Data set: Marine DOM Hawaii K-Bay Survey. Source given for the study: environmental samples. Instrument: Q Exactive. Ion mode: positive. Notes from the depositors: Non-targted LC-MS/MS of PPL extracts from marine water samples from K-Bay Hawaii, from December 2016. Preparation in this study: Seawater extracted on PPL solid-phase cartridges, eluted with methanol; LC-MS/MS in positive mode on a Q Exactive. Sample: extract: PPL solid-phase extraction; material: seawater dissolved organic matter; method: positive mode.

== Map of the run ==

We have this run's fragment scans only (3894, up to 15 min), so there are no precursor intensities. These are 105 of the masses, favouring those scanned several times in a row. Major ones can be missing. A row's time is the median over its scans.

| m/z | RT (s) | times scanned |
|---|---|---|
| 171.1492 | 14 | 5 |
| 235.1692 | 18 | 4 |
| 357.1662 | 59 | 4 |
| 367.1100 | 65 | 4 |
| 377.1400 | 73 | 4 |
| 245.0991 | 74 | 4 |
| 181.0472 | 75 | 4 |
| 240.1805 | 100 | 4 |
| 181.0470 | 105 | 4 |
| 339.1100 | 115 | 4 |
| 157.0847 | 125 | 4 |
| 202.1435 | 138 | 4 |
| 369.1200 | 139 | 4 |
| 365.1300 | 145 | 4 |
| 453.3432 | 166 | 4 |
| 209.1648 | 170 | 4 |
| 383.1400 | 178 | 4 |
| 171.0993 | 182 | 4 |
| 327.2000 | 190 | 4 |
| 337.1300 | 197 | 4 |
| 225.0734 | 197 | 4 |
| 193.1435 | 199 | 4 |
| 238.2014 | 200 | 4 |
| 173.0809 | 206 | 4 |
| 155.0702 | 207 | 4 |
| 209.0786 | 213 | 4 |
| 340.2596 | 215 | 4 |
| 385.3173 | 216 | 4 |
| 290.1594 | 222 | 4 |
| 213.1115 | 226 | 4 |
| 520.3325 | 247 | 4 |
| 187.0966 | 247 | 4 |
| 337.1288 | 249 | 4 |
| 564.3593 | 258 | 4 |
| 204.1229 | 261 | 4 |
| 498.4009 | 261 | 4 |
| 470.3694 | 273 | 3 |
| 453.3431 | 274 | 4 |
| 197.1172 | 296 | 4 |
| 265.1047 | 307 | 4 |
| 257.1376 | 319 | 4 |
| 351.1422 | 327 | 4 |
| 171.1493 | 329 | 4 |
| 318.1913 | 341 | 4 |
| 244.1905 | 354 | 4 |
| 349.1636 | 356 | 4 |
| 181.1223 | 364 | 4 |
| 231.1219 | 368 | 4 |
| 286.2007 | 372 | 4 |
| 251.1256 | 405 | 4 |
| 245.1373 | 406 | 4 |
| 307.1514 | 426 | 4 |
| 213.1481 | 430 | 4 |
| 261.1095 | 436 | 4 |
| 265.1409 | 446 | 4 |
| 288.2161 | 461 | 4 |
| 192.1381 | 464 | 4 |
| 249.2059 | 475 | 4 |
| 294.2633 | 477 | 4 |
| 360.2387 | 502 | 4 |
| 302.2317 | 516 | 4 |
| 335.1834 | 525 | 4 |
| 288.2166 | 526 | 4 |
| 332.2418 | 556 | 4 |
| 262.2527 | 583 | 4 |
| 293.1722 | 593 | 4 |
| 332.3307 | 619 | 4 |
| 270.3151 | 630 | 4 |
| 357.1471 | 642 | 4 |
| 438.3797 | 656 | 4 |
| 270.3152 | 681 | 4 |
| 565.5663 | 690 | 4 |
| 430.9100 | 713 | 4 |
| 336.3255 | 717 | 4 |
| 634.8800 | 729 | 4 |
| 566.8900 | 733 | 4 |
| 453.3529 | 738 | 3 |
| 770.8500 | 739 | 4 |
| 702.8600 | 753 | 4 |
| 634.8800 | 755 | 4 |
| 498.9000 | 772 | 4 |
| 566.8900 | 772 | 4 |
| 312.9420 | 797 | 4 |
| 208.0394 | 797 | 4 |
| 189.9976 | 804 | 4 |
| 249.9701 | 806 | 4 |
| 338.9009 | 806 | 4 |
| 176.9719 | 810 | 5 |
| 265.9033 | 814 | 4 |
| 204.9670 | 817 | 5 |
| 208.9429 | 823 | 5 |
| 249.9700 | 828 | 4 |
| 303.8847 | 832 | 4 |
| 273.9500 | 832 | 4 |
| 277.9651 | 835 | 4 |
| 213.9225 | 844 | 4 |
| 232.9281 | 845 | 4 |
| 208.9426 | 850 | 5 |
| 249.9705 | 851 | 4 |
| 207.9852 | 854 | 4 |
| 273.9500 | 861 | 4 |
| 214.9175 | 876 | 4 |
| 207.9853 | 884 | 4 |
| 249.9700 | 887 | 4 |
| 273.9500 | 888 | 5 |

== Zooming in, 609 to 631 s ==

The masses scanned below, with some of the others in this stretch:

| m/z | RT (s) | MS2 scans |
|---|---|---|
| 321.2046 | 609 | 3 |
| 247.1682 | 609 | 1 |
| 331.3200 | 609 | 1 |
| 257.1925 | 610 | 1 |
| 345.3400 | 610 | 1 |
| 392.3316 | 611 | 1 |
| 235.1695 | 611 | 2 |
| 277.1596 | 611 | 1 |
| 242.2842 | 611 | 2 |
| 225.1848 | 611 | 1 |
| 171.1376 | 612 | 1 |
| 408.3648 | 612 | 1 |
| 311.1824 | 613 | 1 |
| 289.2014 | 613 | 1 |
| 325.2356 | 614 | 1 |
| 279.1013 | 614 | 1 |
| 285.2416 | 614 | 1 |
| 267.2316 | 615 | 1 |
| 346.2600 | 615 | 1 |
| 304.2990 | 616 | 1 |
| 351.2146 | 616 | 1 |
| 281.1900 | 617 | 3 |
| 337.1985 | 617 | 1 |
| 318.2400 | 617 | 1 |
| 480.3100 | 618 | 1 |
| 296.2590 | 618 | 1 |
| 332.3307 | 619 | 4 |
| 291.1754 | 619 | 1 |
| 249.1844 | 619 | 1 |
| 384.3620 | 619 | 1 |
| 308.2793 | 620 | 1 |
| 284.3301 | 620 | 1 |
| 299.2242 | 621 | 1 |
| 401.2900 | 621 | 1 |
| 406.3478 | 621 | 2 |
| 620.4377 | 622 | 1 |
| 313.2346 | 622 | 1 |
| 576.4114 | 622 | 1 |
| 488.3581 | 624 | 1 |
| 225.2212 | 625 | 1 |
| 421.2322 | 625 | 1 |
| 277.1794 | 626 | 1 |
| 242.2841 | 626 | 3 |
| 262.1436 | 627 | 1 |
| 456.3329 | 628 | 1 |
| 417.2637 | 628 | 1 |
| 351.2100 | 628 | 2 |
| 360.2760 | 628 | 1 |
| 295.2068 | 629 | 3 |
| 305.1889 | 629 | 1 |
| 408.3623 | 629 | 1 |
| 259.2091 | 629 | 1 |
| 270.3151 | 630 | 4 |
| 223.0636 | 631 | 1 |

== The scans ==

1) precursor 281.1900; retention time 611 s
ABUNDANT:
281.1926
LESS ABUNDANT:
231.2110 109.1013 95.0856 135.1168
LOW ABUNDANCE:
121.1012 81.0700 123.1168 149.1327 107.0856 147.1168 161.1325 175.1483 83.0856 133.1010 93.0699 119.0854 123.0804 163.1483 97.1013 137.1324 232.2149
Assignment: Low-mass fragments fit 163.1483 C12H19+, 161.1325 C12H17+, 149.1327 C11H17+, 147.1168 C11H15+, 137.1324 C10H17+, 135.1168 C10H15+, 133.1010 C10H13+, 123.1168 C9H15+, 121.1012 C9H13+, 119.0854 C9H11+, 109.1013 C8H13+, 107.0856 C8H11+, 97.1013 C7H13+, 95.0856 C7H11+, 93.0699 C7H9+, 83.0856 C6H11+, 81.0700 C6H9+.

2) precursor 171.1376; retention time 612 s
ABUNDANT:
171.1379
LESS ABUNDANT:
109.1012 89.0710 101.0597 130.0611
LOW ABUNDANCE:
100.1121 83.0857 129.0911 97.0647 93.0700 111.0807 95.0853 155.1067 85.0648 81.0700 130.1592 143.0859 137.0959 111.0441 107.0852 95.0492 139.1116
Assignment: Ion formula probably C10H19O2+. Confidence 0.51.
Annotated peaks: 81.0700: C6H9+ (C4H10O2 lost); 83.0857: C6H11+ (C4H8O2 lost); 85.0648: C5H9O+ (C5H10O lost); 93.0700: C7H9+; 95.0853: C7H11+ (C3H8O2 lost); 97.0647: C6H9O+ (C4H10O lost); 101.0597: C5H9O2+ (C5H10 lost); 107.0852: C8H11+; 109.1012: C8H13+ (C2H6O2 lost); 111.0807: C7H11O+ (C3H8O lost); 129.0911: C7H13O2+ (C3H6 lost); 137.0959: C9H13O+; 139.1116: C9H15O+ (CH4O lost); 155.1067: C9H15O2+ (CH4 lost); 171.1379: precursor

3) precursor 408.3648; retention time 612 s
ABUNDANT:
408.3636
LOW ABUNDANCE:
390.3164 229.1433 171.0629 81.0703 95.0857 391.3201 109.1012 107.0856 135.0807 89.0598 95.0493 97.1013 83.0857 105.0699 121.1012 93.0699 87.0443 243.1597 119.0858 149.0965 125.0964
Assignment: Low-mass fragments fit 149.0965 C10H13O+, 135.0807 C9H11O+, 125.0964 C8H13O+, 121.1012 C9H13+, 119.0858 C9H11+, 109.1012 C8H13+, 107.0856 C8H11+, 105.0699 C8H9+, 97.1013 C7H13+, 95.0857 C7H11+, 93.0699 C7H9+, 89.0598 C4H9O2+, 87.0443 C4H7O2+, 83.0857 C6H11+, 81.0703 C6H9+. Commonly read as 89.0598 (polyethylene glycol unit), though other structures fit.

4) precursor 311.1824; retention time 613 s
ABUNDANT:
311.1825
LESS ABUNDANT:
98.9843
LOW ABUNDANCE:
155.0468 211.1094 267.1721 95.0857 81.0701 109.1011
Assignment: Low-mass fragments fit 109.1011 C8H13+, 95.0857 C7H11+, 81.0701 C6H9+.

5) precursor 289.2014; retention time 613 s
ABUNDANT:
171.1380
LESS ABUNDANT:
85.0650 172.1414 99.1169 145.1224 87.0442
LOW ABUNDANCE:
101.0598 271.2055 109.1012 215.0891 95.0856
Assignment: Tentative formulas, best first: C15H29O5+ 0.39. Low-mass fragments fit 99.1169 C7H15+, 87.0442 C4H7O2+, 85.0650 C5H9O+.

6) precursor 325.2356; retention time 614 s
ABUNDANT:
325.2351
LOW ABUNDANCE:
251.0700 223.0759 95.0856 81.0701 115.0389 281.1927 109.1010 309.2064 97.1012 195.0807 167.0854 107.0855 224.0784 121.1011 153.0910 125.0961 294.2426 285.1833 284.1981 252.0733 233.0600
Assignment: Low-mass fragments fit 121.1011 C9H13+, 115.0389 C5H7O3+, 109.1010 C8H13+, 107.0855 C8H11+, 97.1012 C7H13+, 95.0856 C7H11+, 81.0701 C6H9+.

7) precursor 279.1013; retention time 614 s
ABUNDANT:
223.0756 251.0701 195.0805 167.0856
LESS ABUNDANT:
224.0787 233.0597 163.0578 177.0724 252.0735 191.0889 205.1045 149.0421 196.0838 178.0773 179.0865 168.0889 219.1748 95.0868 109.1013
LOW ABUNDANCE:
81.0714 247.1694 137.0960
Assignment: Ion C18H15O3+, likely [M+H]+ of C18H14O3; structure open. Confidence 0.93.
Possible structures for C18H14O3 [M+H]+ (probability): 2-ethoxy-3-phenylnaphthalene-1,4-dione, CCOC1=C(c2ccccc2)C(=O)c2ccccc2C1=O, p=34%; 2-ethoxy-6-phenylnaphthalene-1,4-dione, CCOC1=CC(=O)c2cc(-c3ccccc3)ccc2C1=O, p=12%; 2-(4-ethoxyphenyl)naphthalene-1,4-dione, CCOc1ccc(C2=CC(=O)c3ccccc3C2=O)cc1, p=5%; 2-ethoxy-5-phenylnaphthalene-1,4-dione, CCOC1=CC(=O)c2c(cccc2-c2ccccc2)C1=O, p=3%; not listed, p=46%
Annotated peaks: 167.0856: C13H11+; 179.0865: C14H11+; 195.0805: C14H11O+ (C4H4O2 lost); 223.0756: C15H11O2+ (C3H4O lost); 233.0597: C16H9O2+ (C2H6O lost); 251.0701: C16H11O3+ (C2H4 lost)

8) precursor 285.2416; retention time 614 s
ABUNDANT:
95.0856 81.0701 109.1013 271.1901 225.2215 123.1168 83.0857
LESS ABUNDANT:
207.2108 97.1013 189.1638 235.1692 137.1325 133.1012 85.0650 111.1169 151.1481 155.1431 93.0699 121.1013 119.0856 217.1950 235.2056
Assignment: The ion is C17H33O3+. Confidence 0.99.
Annotated peaks: 81.0701: C6H9+; 83.0857: C6H11+; 85.0650: C5H9O+; 93.0699: C7H9+; 95.0856: C7H11+; 97.1013: C7H13+; 109.1013: C8H13+; 111.1169: C8H15+; 119.0856: C9H11+; 121.1013: C9H13+; 123.1168: C9H15+; 133.1012: C10H13+; 137.1325: C10H17+; 151.1481: C11H19+; 155.1431: C10H19O+; 189.1638: C14H21+; 207.2108: C15H27+ (C2H6O3 lost); 217.1950: C16H25+; 225.2215: C15H29O+ (C2H4O2 lost); 235.2056: C16H27O+

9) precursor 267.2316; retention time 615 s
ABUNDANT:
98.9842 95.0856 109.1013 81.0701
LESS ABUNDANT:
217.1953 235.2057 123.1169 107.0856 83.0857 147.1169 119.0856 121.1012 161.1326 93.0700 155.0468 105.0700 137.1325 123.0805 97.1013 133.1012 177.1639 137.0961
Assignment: Ion C17H31O2+, likely [M+H]+ of C17H30O2; structure open. Confidence 0.76.
Annotated peaks: 81.0701: C6H9+; 83.0857: C6H11+; 93.0700: C7H9+; 95.0856: C7H11+; 97.1013: C7H13+; 105.0700: C8H9+; 107.0856: C8H11+; 109.1013: C8H13+; 119.0856: C9H11+; 121.1012: C9H13+; 123.0805: C8H11O+; 123.1169: C9H15+; 133.1012: C10H13+; 137.0961: C9H13O+; 137.1325: C10H17+; 177.1639: C13H21+ (C4H10O2 lost); 217.1953: C16H25+; 235.2057: C16H27O+ (CH4O lost)

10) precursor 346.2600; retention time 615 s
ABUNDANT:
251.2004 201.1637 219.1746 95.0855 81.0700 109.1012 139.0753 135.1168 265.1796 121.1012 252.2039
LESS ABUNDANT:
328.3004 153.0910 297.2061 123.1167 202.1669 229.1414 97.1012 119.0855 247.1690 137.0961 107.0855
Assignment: Ion C18H36NO5+, likely [M+NH4]+ of C18H32O5; structure open. Confidence 0.98.
Annotated peaks: 81.0700: C6H9+; 95.0855: C7H11+; 97.1012: C7H13+; 107.0855: C8H11+; 109.1012: C8H13+; 119.0855: C9H11+; 121.1012: C9H13+; 123.1167: C9H15+; 135.1168: C10H15+; 137.0961: C9H13O+; 139.0753: C8H11O2+; 153.0910: C9H13O2+; 201.1637: C15H21+; 219.1746: C15H23O+; 247.1690: C16H23O2+; 251.2004: C16H27O2+; 265.1796: C16H25O3+; 297.2061: C17H29O4+

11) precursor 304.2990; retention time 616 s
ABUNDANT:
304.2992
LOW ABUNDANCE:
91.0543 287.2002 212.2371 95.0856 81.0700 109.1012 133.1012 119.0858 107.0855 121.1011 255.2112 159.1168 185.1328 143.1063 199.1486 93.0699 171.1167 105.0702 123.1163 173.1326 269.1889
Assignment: The ion is C21H38N+. This scan alone may not settle the call. Confidence 0.96.
Annotated peaks: 81.0700: C6H9+; 91.0543: C7H7+; 93.0699: C7H9+; 95.0856: C7H11+; 105.0702: C8H9+; 107.0855: C8H11+; 109.1012: C8H13+; 119.0858: C9H11+; 121.1011: C9H13+; 123.1163: C9H15+; 133.1012: C10H13+; 159.1168: C12H15+; 212.2371: C14H30N+ (C7H8 lost); 304.2992: precursor

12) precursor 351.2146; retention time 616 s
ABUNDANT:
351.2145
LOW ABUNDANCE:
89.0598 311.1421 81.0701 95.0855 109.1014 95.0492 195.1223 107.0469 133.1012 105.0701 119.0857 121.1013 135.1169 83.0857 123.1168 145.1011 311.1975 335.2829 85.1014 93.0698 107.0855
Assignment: Elutes with scan 10, and the two masses fit one molecule, C18H32O5, as [M+NH4]+ there and [M+Na]+ here. From this scan alone: Ion formula probably C20H31O5+. This ion alone may not settle the call. Confidence 0.70.
Annotated peaks: 81.0701: C6H9+; 83.0857: C6H11+; 85.1014: C6H13+; 93.0698: C7H9+; 95.0492: C6H7O+; 95.0855: C7H11+; 105.0701: C8H9+; 107.0855: C8H11+; 109.1014: C8H13+; 119.0857: C9H11+; 121.1013: C9H13+; 123.1168: C9H15+; 133.1012: C10H13+; 135.1169: C10H15+; 145.1011: C11H13+; 195.1223: C8H19O5+; 351.2145: precursor

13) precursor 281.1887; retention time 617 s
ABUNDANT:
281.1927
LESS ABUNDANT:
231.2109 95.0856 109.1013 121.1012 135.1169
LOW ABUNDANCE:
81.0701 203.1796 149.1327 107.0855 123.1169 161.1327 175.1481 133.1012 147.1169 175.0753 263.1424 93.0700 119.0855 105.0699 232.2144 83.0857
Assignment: Low-mass fragments fit 161.1327 C12H17+, 149.1327 C11H17+, 147.1169 C11H15+, 135.1169 C10H15+, 133.1012 C10H13+, 123.1169 C9H15+, 121.1012 C9H13+, 119.0855 C9H11+, 109.1013 C8H13+, 107.0855 C8H11+, 105.0699 C8H9+, 95.0856 C7H11+, 93.0700 C7H9+, 83.0857 C6H11+, 81.0701 C6H9+.

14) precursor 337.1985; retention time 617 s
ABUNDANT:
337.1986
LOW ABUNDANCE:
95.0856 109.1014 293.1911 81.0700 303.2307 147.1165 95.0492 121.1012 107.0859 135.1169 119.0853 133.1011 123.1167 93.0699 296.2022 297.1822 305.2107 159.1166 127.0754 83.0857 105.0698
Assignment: Ion formula probably C17H30NaO5+. This ion alone may not settle the call. Confidence 0.62.
Annotated peaks: 81.0700: C6H9+; 83.0857: C6H11+; 93.0699: C7H9+; 95.0492: C6H7O+; 95.0856: C7H11+; 105.0698: C8H9+; 107.0859: C8H11+; 109.1014: C8H13+; 119.0853: C9H11+; 121.1012: C9H13+; 123.1167: C9H15+; 127.0754: C7H11O2+; 133.1011: C10H13+; 135.1169: C10H15+; 147.1165: C11H15+; 159.1166: C12H15+; 337.1986: precursor

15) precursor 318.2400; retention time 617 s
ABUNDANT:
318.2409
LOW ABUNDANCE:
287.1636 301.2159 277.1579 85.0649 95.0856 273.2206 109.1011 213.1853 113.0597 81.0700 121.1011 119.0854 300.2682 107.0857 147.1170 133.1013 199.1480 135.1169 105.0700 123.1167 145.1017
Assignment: The ion is C18H33NNaO2+. This ion alone may not settle the call. Confidence 0.98.
Annotated peaks: 81.0700: C6H9+; 85.0649: C5H9O+; 95.0856: C7H11+; 105.0700: C8H9+; 107.0857: C8H11+; 109.1011: C8H13+; 113.0597: C6H9O2+; 119.0854: C9H11+; 121.1011: C9H13+; 123.1167: C9H15+; 133.1013: C10H13+; 135.1169: C10H15+; 145.1017: C11H13+; 147.1170: C11H15+; 199.1480: C15H19+; 213.1853: C13H25O2+; 273.2206: C17H30NaO+ (CH3NO lost); 318.2409: precursor

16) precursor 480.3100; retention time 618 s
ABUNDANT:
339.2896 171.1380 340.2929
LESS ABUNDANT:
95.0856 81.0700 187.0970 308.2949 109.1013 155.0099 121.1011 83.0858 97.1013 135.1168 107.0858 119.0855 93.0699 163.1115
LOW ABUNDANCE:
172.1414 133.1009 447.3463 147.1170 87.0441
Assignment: lysophosphatidylethanolamine; LPE 18:1; C23H46NO7P; [M+H]+. The chain is known only by its carbons and double bonds.
Annotated peaks: 81.0700: C6H9+; 83.0858: C6H11+; 87.0441: C4H7O2+; 93.0699: C7H9+; 95.0856: C7H11+; 97.1013: C7H13+; 107.0858: C8H11+; 109.1013: C8H13+; 119.0855: C9H11+; 121.1011: C9H13+; 133.1009: C10H13+; 135.1168: C10H15+; 147.1170: C11H15+; 155.0099: C3H8O5P+; 163.1115: C11H15O+; 171.1380: C10H19O2+; 187.0970: C9H15O4+; 308.2949: C20H38NO+; 339.2896: C21H39O3+

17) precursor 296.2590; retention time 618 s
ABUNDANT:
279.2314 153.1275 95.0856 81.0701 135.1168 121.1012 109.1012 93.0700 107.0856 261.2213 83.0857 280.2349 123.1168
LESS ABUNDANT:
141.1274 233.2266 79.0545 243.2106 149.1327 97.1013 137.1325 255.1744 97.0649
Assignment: The ion is C18H34NO2+. Confidence 1.00.
Annotated peaks: 79.0545: C6H7+; 81.0701: C6H9+; 83.0857: C6H11+; 93.0700: C7H9+; 95.0856: C7H11+; 97.0649: C6H9O+; 97.1013: C7H13+; 107.0856: C8H11+; 109.1012: C8H13+; 121.1012: C9H13+; 123.1168: C9H15+; 135.1168: C10H15+; 137.1325: C10H17+; 141.1274: C9H17O+; 149.1327: C11H17+; 153.1275: C10H17O+; 233.2266: C17H29+ (CH5NO2 lost); 243.2106: C18H27+ (2 H2O + NH3 lost); 261.2213: C18H29O+ (H2O + NH3 lost); 279.2314: C18H31O2+ (NH3 lost)

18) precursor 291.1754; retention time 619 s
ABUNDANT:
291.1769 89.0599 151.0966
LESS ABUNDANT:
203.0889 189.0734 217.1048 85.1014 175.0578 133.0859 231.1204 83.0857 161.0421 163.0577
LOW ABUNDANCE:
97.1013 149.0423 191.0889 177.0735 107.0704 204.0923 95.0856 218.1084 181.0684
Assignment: Low-mass fragments fit 107.0704 C4H11O3+, 97.1013 C7H13+, 95.0856 C7H11+, 89.0599 C4H9O2+, 85.1014 C6H13+, 83.0857 C6H11+. Commonly read as 89.0599 (polyethylene glycol unit), though other structures fit.

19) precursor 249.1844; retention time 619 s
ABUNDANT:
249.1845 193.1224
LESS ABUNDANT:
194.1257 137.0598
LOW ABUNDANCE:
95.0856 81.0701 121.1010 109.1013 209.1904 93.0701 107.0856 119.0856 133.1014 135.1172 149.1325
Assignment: Ion C16H25O2+, likely [M+H]+ of C16H24O2; structure open. Confidence 0.93.
Possible structures for C16H24O2 [M+H]+ (probability): 3',5'-Bis(tert-butyl)-4'-hydroxyacetophenone, CC(=O)c1cc(C(C)(C)C)c(O)c(C(C)(C)C)c1, p=36%; not listed, p=64%
Annotated peaks: 81.0701: C6H9+; 95.0856: C7H11+; 109.1013: C8H13+; 121.1010: C9H13+; 137.0598: C8H9O2+; 193.1224: C12H17O2+ (C4H8 lost); 249.1845: precursor

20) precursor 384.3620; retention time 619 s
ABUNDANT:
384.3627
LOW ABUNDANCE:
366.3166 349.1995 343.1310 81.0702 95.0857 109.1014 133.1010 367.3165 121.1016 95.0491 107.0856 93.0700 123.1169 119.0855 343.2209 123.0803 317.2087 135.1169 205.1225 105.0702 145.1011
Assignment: Low-mass fragments fit 145.1011 C11H13+, 135.1169 C10H15+, 133.1010 C10H13+, 123.1169 C9H15+, 121.1016 C9H13+, 119.0855 C9H11+, 109.1014 C8H13+, 107.0856 C8H11+, 105.0702 C8H9+, 95.0857 C7H11+, 93.0700 C7H9+, 81.0702 C6H9+.

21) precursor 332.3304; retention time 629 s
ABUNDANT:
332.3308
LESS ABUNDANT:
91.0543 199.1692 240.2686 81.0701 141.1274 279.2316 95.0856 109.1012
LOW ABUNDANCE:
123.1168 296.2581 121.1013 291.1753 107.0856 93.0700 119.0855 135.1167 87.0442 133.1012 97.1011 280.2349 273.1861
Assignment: [M]+ of C23H42N; probably Benzyl-dimethyl-tetradecylammonium, CCCCCCCCCCCCCC[N+](C)(C)Cc1ccccc1 or a near isomer. This scan alone may not settle the call. Confidence 0.79.
Possible structures for C23H42N [M]+ (probability): Benzyl-dimethyl-tetradecylammonium, CCCCCCCCCCCCCC[N+](C)(C)Cc1ccccc1, p=45%; not listed, p=55%
Annotated peaks: 81.0701: C6H9+; 91.0543: C7H7+; 93.0700: C7H9+; 95.0856: C7H11+; 97.1011: C7H13+; 107.0856: C8H11+; 109.1012: C8H13+; 119.0855: C9H11+; 121.1013: C9H13+; 123.1168: C9H15+; 133.1012: C10H13+; 135.1167: C10H15+; 240.2686: C16H34N+ (C7H8 lost); 332.3308: precursor

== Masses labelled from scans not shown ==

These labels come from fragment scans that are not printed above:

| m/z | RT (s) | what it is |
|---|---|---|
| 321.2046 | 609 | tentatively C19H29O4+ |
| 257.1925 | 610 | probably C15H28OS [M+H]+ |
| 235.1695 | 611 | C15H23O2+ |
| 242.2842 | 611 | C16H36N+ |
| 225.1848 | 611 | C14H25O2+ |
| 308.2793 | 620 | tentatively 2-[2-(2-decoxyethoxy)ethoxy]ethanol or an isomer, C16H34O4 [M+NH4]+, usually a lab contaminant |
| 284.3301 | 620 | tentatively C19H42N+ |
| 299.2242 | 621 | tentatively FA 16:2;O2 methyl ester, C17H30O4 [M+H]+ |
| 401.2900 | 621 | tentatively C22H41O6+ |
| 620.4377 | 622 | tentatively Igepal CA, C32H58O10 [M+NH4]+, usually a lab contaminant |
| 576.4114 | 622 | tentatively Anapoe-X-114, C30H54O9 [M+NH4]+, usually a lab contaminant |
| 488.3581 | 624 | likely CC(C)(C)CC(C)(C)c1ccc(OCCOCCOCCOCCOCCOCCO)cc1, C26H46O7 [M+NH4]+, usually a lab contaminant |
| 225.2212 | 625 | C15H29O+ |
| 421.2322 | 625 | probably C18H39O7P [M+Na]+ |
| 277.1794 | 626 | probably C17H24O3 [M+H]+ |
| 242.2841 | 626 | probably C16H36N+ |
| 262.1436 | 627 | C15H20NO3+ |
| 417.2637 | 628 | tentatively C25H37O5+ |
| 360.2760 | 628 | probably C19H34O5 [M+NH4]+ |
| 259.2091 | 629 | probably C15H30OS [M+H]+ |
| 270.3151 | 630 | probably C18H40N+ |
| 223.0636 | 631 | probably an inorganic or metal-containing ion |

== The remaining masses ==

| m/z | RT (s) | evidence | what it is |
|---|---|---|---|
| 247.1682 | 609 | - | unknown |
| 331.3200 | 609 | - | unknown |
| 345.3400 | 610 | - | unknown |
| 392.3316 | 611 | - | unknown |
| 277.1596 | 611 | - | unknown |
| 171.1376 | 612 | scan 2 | tentatively C10H19O2+ |
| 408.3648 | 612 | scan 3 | unknown |
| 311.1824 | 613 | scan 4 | unknown |
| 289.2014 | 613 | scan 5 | unknown |
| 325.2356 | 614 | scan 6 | unknown |
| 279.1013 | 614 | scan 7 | probably C18H14O3 [M+H]+ |
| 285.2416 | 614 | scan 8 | C17H33O3+ |
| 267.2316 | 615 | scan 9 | probably C17H30O2 [M+H]+ |
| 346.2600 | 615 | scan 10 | probably C18H32O5 [M+NH4]+ |
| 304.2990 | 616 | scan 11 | probably C21H38N+ |
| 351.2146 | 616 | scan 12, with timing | tentatively C20H31O5+, though it may just be [M+Na]+ of the molecule that gives 346.2600 (C18H32O5) |
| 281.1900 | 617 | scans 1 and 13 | unknown |
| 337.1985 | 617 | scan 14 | tentatively C17H30NaO5+ |
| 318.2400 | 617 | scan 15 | probably C18H33NNaO2+ |
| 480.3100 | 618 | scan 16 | LPE 18:1, C23H46NO7P [M+H]+ |
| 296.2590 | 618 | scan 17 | C18H34NO2+ |
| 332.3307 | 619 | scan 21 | likely Benzyl-dimethyl-tetradecylammonium or an isomer, C23H42N [M]+, usually a lab contaminant |
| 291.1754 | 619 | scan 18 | unknown |
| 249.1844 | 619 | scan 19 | probably C16H24O2 [M+H]+ |
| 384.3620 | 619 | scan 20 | unknown |
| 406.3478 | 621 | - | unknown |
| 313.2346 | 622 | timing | probably [M+Na]+ of the molecule that gives 308.2793 (tentatively 2-[2-(2-decoxyethoxy)ethoxy]ethanol or an isomer), usually a lab contaminant |
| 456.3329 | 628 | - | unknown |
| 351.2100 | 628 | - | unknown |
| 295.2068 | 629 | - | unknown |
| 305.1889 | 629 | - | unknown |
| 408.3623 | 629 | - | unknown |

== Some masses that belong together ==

- At 620 s, 2 masses probably come from one molecule, tentatively 2-[2-(2-decoxyethoxy)ethoxy]ethanol or an isomer (C16H34O4), usually a lab contaminant: 308.2793 [M+NH4]+ and 313.2346 [M+Na]+.